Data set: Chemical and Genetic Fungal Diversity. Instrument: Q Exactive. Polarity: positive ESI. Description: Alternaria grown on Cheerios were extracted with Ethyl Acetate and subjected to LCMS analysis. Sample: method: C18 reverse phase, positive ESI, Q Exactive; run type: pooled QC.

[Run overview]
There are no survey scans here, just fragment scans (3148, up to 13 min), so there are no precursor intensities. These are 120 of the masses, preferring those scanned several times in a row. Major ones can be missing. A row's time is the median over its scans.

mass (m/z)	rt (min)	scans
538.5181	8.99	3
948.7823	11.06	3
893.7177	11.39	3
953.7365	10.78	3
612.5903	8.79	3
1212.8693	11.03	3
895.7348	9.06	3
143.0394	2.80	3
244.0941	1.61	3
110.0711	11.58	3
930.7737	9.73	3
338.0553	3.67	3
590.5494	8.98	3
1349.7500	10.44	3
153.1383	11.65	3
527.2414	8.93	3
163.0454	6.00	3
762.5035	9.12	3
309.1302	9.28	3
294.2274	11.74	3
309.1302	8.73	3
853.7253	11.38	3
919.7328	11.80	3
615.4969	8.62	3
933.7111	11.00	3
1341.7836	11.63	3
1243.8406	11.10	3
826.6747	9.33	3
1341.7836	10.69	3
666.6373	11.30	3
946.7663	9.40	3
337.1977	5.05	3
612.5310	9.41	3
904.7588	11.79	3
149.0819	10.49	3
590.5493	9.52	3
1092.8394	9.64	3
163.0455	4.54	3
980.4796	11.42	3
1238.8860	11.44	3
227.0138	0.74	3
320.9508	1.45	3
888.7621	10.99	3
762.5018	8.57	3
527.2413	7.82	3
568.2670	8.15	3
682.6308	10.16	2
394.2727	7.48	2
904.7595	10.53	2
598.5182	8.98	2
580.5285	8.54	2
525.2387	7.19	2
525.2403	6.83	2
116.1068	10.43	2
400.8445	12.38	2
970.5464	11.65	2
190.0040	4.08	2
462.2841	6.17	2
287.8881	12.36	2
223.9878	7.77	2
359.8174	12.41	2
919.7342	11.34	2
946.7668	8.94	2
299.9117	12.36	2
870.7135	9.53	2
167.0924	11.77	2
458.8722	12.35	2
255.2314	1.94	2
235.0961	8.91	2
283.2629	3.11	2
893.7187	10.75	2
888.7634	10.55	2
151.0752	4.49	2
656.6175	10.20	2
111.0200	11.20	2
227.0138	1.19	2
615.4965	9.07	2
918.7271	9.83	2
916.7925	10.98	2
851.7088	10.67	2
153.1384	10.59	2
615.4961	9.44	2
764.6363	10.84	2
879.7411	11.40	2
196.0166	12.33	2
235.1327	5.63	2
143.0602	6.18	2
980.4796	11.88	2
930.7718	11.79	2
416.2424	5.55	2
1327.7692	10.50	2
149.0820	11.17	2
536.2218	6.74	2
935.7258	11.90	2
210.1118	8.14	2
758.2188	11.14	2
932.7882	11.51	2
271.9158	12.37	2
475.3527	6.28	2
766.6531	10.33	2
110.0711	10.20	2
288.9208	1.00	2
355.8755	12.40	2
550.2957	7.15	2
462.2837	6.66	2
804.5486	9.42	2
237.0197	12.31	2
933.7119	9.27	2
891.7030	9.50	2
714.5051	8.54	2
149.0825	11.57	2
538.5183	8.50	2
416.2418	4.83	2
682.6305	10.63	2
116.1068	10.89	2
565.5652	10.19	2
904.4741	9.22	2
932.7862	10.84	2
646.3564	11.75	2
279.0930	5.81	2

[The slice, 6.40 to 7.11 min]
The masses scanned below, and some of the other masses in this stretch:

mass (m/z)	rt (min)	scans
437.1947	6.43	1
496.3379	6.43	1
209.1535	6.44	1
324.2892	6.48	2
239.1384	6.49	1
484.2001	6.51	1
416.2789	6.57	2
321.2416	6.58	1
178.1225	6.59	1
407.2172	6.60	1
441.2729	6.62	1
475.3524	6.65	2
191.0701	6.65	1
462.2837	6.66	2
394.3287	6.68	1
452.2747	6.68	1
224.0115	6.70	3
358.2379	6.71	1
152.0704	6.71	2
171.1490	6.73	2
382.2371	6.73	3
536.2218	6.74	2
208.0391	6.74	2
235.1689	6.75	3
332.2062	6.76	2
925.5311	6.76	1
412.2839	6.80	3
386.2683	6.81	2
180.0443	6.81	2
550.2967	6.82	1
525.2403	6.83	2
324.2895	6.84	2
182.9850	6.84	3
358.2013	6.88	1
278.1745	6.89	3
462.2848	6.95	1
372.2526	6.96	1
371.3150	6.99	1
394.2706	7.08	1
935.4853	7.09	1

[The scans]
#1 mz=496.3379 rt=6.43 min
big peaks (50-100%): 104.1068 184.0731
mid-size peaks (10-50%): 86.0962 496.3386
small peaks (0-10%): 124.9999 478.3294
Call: Level 3: LPC 16:0 | C24H50NO7P | [M+H]+. Branching and the place of the chain on the backbone are not determined.
Assigned peaks: 86.0962 C5H12N+ | 104.1068 C5H14NO+ | 124.9999 C2H6O4P+ | 184.0731 C5H15NO4P+ | 478.3294 C24H49NO6P+ (loss of H2O) | 496.3386 C24H51NO7P+ precursor

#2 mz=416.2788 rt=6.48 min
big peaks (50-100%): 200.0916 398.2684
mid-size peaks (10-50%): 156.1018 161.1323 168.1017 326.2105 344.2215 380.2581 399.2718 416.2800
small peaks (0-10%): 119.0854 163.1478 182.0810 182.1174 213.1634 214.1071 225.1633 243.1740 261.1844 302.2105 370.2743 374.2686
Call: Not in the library, but it fragments like a known compound (CCC(C)c1c(O)c(C(=O)C2C3C(C)CC(C)CC3C=CC2C2(C)OC2C)c(O)n1C) offset by -14.0157 = -CH2. So [M+H]+ of C25H37NO4. Probably one CH2 fewer (demethylated form or lower homolog); the site is not known. The formula is firmer than the structure.
Assigned peaks: 119.0854 C9H11+ | 156.1018 C8H14NO2+ | 161.1323 C12H17+ | 163.1478 C12H19+ | 168.1017 C9H14NO2+ | 182.0810 C9H12NO3+ | 182.1174 C10H16NO2+ | 200.0916 C9H14NO4+ | 213.1634 C16H21+ | 214.1071 C10H16NO4+ | 225.1633 C17H21+ (loss of C8H17NO4) | 243.1740 C17H23O+ (loss of C8H15NO3) | 261.1844 C17H25O2+ (loss of C8H13NO2) | 302.2105 C19H28NO2+ (loss of C6H10O2) | 326.2105 C21H28NO2+ (loss of C4H10O2) | 344.2215 C21H30NO3+ (loss of C4H8O) | 370.2743 C24H36NO2+ (loss of CH2O2) | 374.2686 C23H36NO3+ (loss of C2H2O) | 380.2581 C25H34NO2+ (loss of 2 H2O) | 398.2684 C25H36NO3+ (loss of H2O) | 416.2800 C25H38NO4+ precursor

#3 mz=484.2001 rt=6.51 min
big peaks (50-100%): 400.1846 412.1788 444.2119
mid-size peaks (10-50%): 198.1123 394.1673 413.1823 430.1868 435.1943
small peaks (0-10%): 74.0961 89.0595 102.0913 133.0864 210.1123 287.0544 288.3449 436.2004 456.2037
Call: Fragments with one fitting formula: 102.0913 C5H12NO+, 89.0595 C4H9O2+.

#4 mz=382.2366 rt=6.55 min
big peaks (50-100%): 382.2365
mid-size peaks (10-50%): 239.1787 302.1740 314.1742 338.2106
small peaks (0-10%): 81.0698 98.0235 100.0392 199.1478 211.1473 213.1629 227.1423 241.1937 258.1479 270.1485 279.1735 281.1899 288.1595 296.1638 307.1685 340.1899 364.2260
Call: The ion is C24H32NO3+.
Assigned peaks: 81.0698 C6H9+ | 98.0235 C4H4NO2+ | 100.0392 C4H6NO2+ | 199.1478 C15H19+ (loss of C9H13NO3) | 211.1473 C16H19+ (loss of C8H13NO3) | 213.1629 C16H21+ (loss of C8H11NO3) | 227.1423 C16H19O+ (loss of C8H13NO2) | 239.1787 C18H23+ (loss of C6H9NO3) | 241.1937 C18H25+ (loss of C6H7NO3) | 258.1479 C16H20NO2+ (loss of C8H12O) | 270.1485 C17H20NO2+ (loss of C7H12O) | 279.1735 C20H23O+ (loss of C4H9NO2) | 281.1899 C20H25O+ (loss of C4H7NO2) | 288.1595 C17H22NO3+ (loss of C7H10) | 296.1638 C19H22NO2+ (loss of C5H10O) | 302.1740 C18H24NO3+ (loss of C6H8) | 307.1685 C21H23O2+ (loss of C3H9NO) | 314.1742 C19H24NO3+ (loss of C5H8) | 338.2106 C22H28NO2+ (loss of C2H4O) | 340.1899 C21H26NO3+ (loss of C3H6) | 364.2260 C24H30NO2+ (loss of H2O) | 382.2365 C24H32NO3+ precursor

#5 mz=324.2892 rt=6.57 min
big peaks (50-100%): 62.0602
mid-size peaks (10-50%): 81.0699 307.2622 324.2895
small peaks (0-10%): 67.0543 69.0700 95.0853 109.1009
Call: Lipid NAE 18:2 (C20H37NO2, [M+H]+); chains and positions are not fixed.
Assigned peaks: 62.0602 C2H8NO+ | 67.0543 C5H7+ | 69.0700 C5H9+ | 81.0699 C6H9+ | 95.0853 C7H11+ | 109.1009 C8H13+ | 307.2622 C20H35O2+ (loss of NH3) | 324.2895 C20H38NO2+ precursor

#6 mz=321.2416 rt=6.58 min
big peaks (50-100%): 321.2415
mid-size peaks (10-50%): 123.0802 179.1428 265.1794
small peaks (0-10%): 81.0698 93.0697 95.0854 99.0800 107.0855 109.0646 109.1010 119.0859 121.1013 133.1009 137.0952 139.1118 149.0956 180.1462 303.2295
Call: The ion is C20H33O3+.
Assigned peaks: 81.0698 C6H9+ | 93.0697 C7H9+ | 95.0854 C7H11+ | 99.0800 C6H11O+ | 107.0855 C8H11+ | 109.0646 C7H9O+ | 109.1010 C8H13+ | 119.0859 C9H11+ | 121.1013 C9H13+ | 123.0802 C8H11O+ (loss of C12H22O2) | 133.1009 C10H13+ (loss of C10H20O3) | 137.0952 C9H13O+ (loss of C11H20O2) | 139.1118 C9H15O+ (loss of C11H18O2) | 149.0956 C10H13O+ (loss of C10H20O2) | 179.1428 C12H19O+ (loss of C8H14O2) | 265.1794 C16H25O3+ (loss of C4H8) | 321.2415 C20H33O3+ precursor

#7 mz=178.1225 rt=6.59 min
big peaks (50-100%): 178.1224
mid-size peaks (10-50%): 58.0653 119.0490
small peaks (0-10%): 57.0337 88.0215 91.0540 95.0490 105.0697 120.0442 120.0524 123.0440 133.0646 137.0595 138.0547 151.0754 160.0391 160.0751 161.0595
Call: The ion is C11H16NO+.
Ranked candidates for C11H16NO [M]+: (2-formylphenyl)methyl-trimethylazanium, C[N+](C)(C)Cc1ccccc1C=O 0.25 | trimethyl(phenacyl)azanium, C[N+](C)(C)CC(=O)c1ccccc1 0.04 | (3-formylphenyl)methyl-trimethylazanium, C[N+](C)(C)Cc1cccc(C=O)c1 0.03 | other 0.68
Assigned peaks: 57.0337 C3H5O+ (loss of C8H11N) | 58.0653 C3H8N+ (loss of C8H8O) | 91.0540 C7H7+ (loss of C4H9NO) | 95.0490 C6H7O+ (loss of C5H9N) | 105.0697 C8H9+ (loss of C3H7NO) | 119.0490 C8H7O+ (loss of C3H9N) | 120.0442 C7H6NO+ (loss of C4H10) | 133.0646 C9H9O+ (loss of C2H7N) | 178.1224 C11H16NO+ precursor

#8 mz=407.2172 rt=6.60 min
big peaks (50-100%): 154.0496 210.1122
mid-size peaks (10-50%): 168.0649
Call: Tentative formulas, best first: C21H31N2O6+ 0.69. If C21H31N2O6+: assigned product ions: 210.1122 C11H16NO3+, 168.0649 C8H10NO3+, 154.0496 C7H8NO3+.

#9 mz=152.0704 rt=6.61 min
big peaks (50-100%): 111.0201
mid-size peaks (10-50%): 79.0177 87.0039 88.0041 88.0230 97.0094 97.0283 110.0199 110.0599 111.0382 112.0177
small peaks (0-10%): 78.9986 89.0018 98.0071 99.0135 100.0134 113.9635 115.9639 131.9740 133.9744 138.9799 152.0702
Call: C8H10NO2+; most likely C8H9NO2 as [M+H]+. No structure assigned. Some main peaks are unassigned, so the spectrum may be mixed.

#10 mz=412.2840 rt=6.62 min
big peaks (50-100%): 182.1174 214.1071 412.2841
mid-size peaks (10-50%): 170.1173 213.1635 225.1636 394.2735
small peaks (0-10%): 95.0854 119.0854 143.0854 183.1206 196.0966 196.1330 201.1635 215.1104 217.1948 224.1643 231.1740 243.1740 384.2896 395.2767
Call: The ion is C26H38NO3+. Class: Prenol lipids.
Assigned peaks: 95.0854 C7H11+ | 119.0854 C9H11+ | 143.0854 C11H11+ | 170.1173 C9H16NO2+ | 182.1174 C10H16NO2+ | 196.0966 C10H14NO3+ | 196.1330 C11H18NO2+ | 201.1635 C15H21+ | 213.1635 C16H21+ (loss of C10H17NO3) | 217.1948 C16H25+ (loss of C10H13NO3) | 224.1643 C13H22NO2+ (loss of C13H16O) | 225.1636 C17H21+ (loss of C9H17NO3) | 231.1740 C16H23O+ (loss of C10H15NO2) | 243.1740 C17H23O+ (loss of C9H15NO2) | 384.2896 C25H38NO2+ (loss of CO) | 394.2735 C26H36NO2+ (loss of H2O) | 412.2841 C26H38NO3+ precursor

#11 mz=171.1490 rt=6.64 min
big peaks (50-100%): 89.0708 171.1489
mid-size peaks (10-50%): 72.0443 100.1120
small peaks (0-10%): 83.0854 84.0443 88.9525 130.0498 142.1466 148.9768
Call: C9H19N2O+; most likely C9H18N2O as [M+H]+. No structure assigned.
Assigned peaks: 72.0443 C3H6NO+ (loss of C6H13N) | 83.0854 C6H11+ (loss of C3H8N2O) | 84.0443 C4H6NO+ (loss of C5H13N) | 89.0708 C3H9N2O+ (loss of C6H10) | 100.1120 C6H14N+ (loss of C3H5NO) | 171.1489 C9H19N2O+ precursor

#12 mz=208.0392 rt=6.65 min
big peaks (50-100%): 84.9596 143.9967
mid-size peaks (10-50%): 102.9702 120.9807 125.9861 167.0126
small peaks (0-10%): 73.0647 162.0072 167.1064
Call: Likely calcium adduct ion: CaC7H10N3O2+. This scan alone may not settle the call.

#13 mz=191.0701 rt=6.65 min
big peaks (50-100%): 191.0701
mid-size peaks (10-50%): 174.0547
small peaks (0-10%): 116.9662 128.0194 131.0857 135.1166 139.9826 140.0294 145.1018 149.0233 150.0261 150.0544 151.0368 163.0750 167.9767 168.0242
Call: Tentative composition C11H11O3+. This scan alone may not settle the call.

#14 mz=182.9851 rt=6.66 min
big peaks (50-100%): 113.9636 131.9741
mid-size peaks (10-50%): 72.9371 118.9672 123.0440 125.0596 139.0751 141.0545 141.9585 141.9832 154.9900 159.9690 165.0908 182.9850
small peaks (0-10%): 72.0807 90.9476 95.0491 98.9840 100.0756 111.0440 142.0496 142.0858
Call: Likely iron adduct ion: FeC5H7N2O2+.

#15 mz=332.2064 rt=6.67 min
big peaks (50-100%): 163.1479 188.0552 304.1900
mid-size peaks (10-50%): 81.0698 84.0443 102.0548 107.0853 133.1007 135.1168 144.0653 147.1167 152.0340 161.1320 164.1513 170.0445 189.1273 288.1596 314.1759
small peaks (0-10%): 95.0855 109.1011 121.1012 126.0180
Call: Fragments with one fitting formula: 163.1479 C12H19+, 144.0653 C6H10NO3+, 135.1168 C10H15+, 126.0180 C5H4NO3+, 121.1012 C9H13+, 109.1011 C8H13+, 107.0853 C8H11+, 102.0548 C4H8NO2+, 95.0855 C7H11+, 84.0443 C4H6NO+, 81.0698 C6H9+. Commonly read as 84.0443 (glutamate or glutamine fragment), though other structures fit.

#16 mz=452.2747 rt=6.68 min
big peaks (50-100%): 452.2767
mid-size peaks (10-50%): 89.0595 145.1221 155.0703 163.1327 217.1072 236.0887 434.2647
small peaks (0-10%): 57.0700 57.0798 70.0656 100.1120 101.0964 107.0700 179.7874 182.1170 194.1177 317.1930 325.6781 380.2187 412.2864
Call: [M+Na]+ of C26H39NO4; a weak lead is Antibiotic PF 1052, CCC(C)C1C(=O)C(=C(O)C2C3C(C)CC(C)CC3C=CC2C2(C)OC2C)C(=O)N1C or something close to it.
Assigned peaks: 57.0700 C4H9+ | 70.0656 C4H8N+ | 100.1120 C6H14N+ | 101.0964 C6H13O+ | 107.0700 C4H11O3+ | 145.1221 C8H17O2+ | 155.0703 C8H11O3+ | 163.1327 C8H19O3+ | 182.1170 C10H16NO2+ | 194.1177 C11H16NO2+ | 217.1072 C11H16NNaO2+• | 236.0887 C10H15NNaO4+ | 380.2187 C22H31NNaO3+ (loss of C4H8O) | 434.2647 C26H37NNaO3+ (loss of H2O) | 452.2767 C26H39NNaO4+ precursor

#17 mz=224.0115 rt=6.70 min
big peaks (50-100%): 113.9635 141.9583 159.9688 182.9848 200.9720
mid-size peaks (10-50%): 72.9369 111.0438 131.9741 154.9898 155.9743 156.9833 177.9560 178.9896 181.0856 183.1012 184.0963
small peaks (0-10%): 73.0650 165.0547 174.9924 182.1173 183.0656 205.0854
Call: Likely iron adduct ion: FeC7H10N3O2+.

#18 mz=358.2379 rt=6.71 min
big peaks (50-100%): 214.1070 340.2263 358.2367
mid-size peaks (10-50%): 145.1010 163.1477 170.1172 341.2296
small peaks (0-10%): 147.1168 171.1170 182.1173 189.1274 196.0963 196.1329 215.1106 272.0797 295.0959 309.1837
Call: Tentative composition C22H32NO3+. May be an in-source fragment.
Assigned peaks: 145.1010 C11H13+ | 147.1168 C11H15+ | 163.1477 C12H19+ (loss of C10H13NO3) | 170.1172 C9H16NO2+ (loss of C13H16O) | 171.1170 C13H15+ (loss of C9H17NO3) | 182.1173 C10H16NO2+ (loss of C12H16O) | 189.1274 C13H17O+ (loss of C9H15NO2) | 196.0963 C10H14NO3+ (loss of C12H18) | 196.1329 C11H18NO2+ (loss of C11H14O) | 309.1837 C21H25O2+ | 340.2263 C22H30NO2+ (loss of H2O) | 358.2367 C22H32NO3+ precursor

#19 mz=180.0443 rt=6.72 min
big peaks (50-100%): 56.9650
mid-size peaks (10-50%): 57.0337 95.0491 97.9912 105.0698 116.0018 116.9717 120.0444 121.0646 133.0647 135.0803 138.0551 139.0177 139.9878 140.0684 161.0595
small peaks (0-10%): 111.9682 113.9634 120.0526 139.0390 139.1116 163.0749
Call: Fragments with one fitting formula: 105.0698 C8H9+, 57.0337 C3H5O+.

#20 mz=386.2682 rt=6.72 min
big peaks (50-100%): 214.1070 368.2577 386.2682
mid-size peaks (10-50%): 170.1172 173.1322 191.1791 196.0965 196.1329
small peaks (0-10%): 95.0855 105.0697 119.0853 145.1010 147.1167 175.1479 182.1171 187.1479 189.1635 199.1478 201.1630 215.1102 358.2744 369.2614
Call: C24H36NO3+; most likely C24H35NO3 as [M+H]+. No structure assigned.
Assigned peaks: 95.0855 C7H11+ | 105.0697 C8H9+ | 119.0853 C9H11+ | 145.1010 C11H13+ | 147.1167 C11H15+ | 170.1172 C9H16NO2+ | 173.1322 C13H17+ | 175.1479 C13H19+ | 182.1171 C10H16NO2+ | 187.1479 C14H19+ (loss of C10H17NO3) | 189.1635 C14H21+ (loss of C10H15NO3) | 191.1791 C14H23+ (loss of C10H13NO3) | 196.0965 C10H14NO3+ (loss of C14H22) | 196.1329 C11H18NO2+ (loss of C13H18O) | 199.1478 C15H19+ (loss of C9H17NO3) | 201.1630 C15H21+ (loss of C9H15NO3) | 358.2744 C23H36NO2+ (loss of CO) | 368.2577 C24H34NO2+ (loss of H2O) | 386.2682 C24H36NO3+ precursor

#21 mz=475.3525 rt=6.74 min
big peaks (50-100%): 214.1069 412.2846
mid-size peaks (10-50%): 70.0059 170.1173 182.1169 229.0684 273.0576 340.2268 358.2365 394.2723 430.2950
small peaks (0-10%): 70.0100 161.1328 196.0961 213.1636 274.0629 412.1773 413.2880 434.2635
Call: Tentative formulas, best first: C28H47N2O4+ 0.49. Mass differences fit C2H7N to 430.2950. Fragments with one fitting formula: 170.1173 C9H16NO2+.

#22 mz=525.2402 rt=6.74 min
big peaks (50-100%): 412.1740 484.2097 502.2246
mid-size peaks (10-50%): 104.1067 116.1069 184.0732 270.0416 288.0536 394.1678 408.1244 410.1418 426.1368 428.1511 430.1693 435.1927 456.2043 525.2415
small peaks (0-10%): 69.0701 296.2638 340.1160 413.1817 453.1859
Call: Fragments with one fitting formula: 116.1069 C6H14NO+, 104.1067 C5H14NO+, 69.0701 C5H9+.

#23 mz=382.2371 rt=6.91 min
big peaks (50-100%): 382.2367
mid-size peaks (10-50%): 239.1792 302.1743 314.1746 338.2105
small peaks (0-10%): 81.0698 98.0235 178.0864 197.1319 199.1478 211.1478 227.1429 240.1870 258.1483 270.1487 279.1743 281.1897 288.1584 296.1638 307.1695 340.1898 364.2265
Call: The ion is C24H32NO3+.
Assigned peaks: 81.0698 C6H9+ | 98.0235 C4H4NO2+ | 178.0864 C10H12NO2+ | 197.1319 C15H17+ (loss of C9H15NO3) | 199.1478 C15H19+ (loss of C9H13NO3) | 211.1478 C16H19+ (loss of C8H13NO3) | 227.1429 C16H19O+ (loss of C8H13NO2) | 239.1792 C18H23+ (loss of C6H9NO3) | 240.1870 C18H24+• | 258.1483 C16H20NO2+ (loss of C8H12O) | 270.1487 C17H20NO2+ (loss of C7H12O) | 279.1743 C20H23O+ (loss of C4H9NO2) | 281.1897 C20H25O+ (loss of C4H7NO2) | 288.1584 C17H22NO3+ (loss of C7H10) | 296.1638 C19H22NO2+ (loss of C5H10O) | 302.1743 C18H24NO3+ (loss of C6H8) | 307.1695 C21H23O2+ (loss of C3H9NO) | 314.1746 C19H24NO3+ (loss of C5H8) | 338.2105 C22H28NO2+ (loss of C2H4O) | 340.1898 C21H26NO3+ (loss of C3H6) | 364.2265 C24H30NO2+ (loss of H2O) | 382.2367 C24H32NO3+ precursor

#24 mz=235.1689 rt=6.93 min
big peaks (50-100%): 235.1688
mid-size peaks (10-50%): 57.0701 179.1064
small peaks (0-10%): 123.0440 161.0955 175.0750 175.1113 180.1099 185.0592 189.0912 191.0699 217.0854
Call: C15H23O2+; most likely C15H22O2 as [M+H]+. No structure assigned.
Ranked candidates for C15H22O2 [M+H]+: 3,5-Ditert-butyl-4-hydroxybenzaldehyde, CC(C)(C)c1cc(C=O)cc(C(C)(C)C)c1O 0.38 | 3,5-Di-tert-butylsalicylaldehyde, CC(C)(C)c1cc(C=O)c(O)c(C(C)(C)C)c1 0.19 | 3,5-Di-tert-butylbenzoic acid, CC(C)(C)c1cc(C(=O)O)cc(C(C)(C)C)c1 0.04 | other 0.39
Assigned peaks: 57.0701 C4H9+ (loss of C11H14O2) | 123.0440 C7H7O2+ (loss of C8H16) | 161.0955 C11H13O+ (loss of C4H10O) | 175.1113 C12H15O+ (loss of C3H8O) | 179.1064 C11H15O2+ (loss of C4H8) | 235.1688 C15H23O2+ precursor

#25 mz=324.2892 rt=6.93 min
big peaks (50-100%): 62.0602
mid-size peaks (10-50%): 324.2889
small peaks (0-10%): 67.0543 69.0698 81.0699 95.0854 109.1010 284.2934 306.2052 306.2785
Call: Lipid NAE 18:2 (C20H37NO2, [M+H]+); chains and positions are not fixed.
Assigned peaks: 62.0602 C2H8NO+ | 67.0543 C5H7+ | 69.0698 C5H9+ | 81.0699 C6H9+ | 95.0854 C7H11+ | 109.1010 C8H13+ | 306.2785 C20H36NO+ (loss of H2O) | 324.2889 C20H38NO2+ precursor

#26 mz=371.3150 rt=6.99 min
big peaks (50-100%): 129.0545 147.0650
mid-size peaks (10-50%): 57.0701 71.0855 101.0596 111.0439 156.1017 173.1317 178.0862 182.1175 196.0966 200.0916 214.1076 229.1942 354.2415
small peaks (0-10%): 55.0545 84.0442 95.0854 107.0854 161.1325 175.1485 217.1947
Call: The ion is C22H43O4+.
Assigned peaks: 55.0545 C4H7+ | 57.0701 C4H9+ | 71.0855 C5H11+ | 95.0854 C7H11+ | 101.0596 C5H9O2+ | 107.0854 C8H11+ | 111.0439 C6H7O2+ | 129.0545 C6H9O3+ | 147.0650 C6H11O4+ | 161.1325 C12H17+ | 173.1317 C13H17+ | 175.1485 C13H19+

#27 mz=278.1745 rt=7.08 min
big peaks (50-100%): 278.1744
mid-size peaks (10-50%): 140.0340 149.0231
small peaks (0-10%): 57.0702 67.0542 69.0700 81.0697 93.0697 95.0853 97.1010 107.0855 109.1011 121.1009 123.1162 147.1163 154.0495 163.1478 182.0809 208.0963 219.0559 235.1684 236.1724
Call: C16H24NO3+; most likely C16H23NO3 as [M+H]+. No structure assigned.
Ranked candidates for C16H23NO3 [M+H]+: Cordypyridone B, C=CC1(C)CC(C)CC(C)C1c1c(O)ccn(O)c1=O 0.18 | CC1CC(C)C2c3c(ccn(O)c3=O)OC(C)C2(C)C1 0.08 | Asperpyridone A, COn1ccc2c(c1=O)C1C(C)CC(C)CC1C(C)O2 0.04 | Hypocrellutin A, CC1CC(C)C2c3c(ccn(O)c3=O)OC(C)(C1)C2C 0.04 | Methyl pyridoxatin, C=CC1CC(C)CC(C)C1c1c(O)ccn(OC)c1=O 0.03 | other 0.63
Assigned peaks: 57.0702 C4H9+ | 67.0542 C5H7+ | 69.0700 C5H9+ | 81.0697 C6H9+ (loss of C10H15NO3) | 93.0697 C7H9+ (loss of C9H15NO3) | 95.0853 C7H11+ (loss of C9H13NO3) | 97.1010 C7H13+ (loss of C9H11NO3) | 107.0855 C8H11+ (loss of C8H13NO3) | 109.1011 C8H13+ (loss of C8H11NO3) | 121.1009 C9H13+ (loss of C7H11NO3) | 123.1162 C9H15+ (loss of C7H9NO3) | 140.0340 C6H6NO3+ (loss of C10H18) | 147.1163 C11H15+ (loss of C5H9NO3) | 149.0231 C8H5O3+ (loss of C8H19N) | 154.0495 C7H8NO3+ (loss of C9H16) | 163.1478 C12H19+ (loss of C4H5NO3) | 182.0809 C9H12NO3+ (loss of C7H12) | 208.0963 C11H14NO3+ (loss of C5H10) | 235.1684 C15H23O2+ (loss of HNCO) | 278.1744 C16H24NO3+ precursor

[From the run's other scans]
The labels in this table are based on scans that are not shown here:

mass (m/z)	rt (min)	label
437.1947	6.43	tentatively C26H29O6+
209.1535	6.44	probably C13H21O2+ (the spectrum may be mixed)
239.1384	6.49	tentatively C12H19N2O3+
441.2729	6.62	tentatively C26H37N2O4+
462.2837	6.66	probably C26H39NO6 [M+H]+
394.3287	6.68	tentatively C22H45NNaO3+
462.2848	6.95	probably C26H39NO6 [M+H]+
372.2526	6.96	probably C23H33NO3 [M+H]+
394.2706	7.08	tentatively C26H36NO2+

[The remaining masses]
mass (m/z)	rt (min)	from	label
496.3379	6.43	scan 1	LPC 16:0, C24H50NO7P [M+H]+
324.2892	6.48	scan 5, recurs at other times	NAE 18:2, C20H37NO2 [M+H]+ (perhaps background, or a peak's tail)
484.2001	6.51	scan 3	unassigned
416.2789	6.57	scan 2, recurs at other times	probably C25H37NO4 [M+H]+ (perhaps background, or a peak's tail)
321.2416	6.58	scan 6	C20H33O3+
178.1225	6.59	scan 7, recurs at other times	C11H16NO+ (perhaps background, or a peak's tail)
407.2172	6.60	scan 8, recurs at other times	unassigned (perhaps background, or a peak's tail)
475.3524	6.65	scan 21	unassigned
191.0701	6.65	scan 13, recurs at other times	tentatively C11H11O3+ (perhaps background, or a peak's tail)
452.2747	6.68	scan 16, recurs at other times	tentatively Antibiotic PF 1052 or an isomer, C26H39NO4 [M+Na]+ (perhaps background, or a peak's tail)
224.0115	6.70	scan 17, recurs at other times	probably an iron adduct ion (perhaps background, or a peak's tail)
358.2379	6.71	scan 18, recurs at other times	tentatively C22H32NO3+ (perhaps background, or a peak's tail)
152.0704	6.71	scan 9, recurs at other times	probably C8H9NO2 [M+H]+ (the spectrum may be mixed) (perhaps background, or a peak's tail)
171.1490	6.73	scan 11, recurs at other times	probably C9H18N2O [M+H]+ (perhaps background, or a peak's tail)
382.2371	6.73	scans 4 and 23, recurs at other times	C24H32NO3+ (perhaps background, or a peak's tail)
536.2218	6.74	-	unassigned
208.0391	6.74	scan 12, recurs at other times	probably a calcium adduct ion (perhaps background, or a peak's tail)
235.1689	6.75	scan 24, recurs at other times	probably C15H22O2 [M+H]+ (perhaps background, or a peak's tail)
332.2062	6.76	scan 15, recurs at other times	unassigned (perhaps background, or a peak's tail)
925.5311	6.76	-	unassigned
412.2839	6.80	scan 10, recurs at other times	C26H38NO3+ (perhaps background, or a peak's tail)
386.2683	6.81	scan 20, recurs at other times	probably C24H35NO3 [M+H]+ (perhaps background, or a peak's tail)
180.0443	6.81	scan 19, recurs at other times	unassigned (perhaps background, or a peak's tail)
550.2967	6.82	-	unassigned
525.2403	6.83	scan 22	unassigned
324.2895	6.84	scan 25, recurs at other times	NAE 18:2, C20H37NO2 [M+H]+ (perhaps background, or a peak's tail)
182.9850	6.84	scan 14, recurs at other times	probably an iron adduct ion (perhaps background, or a peak's tail)
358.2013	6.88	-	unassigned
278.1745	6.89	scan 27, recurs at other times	probably C16H23NO3 [M+H]+ (perhaps background, or a peak's tail)
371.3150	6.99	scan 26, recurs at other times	C22H43O4+ (perhaps background, or a peak's tail)
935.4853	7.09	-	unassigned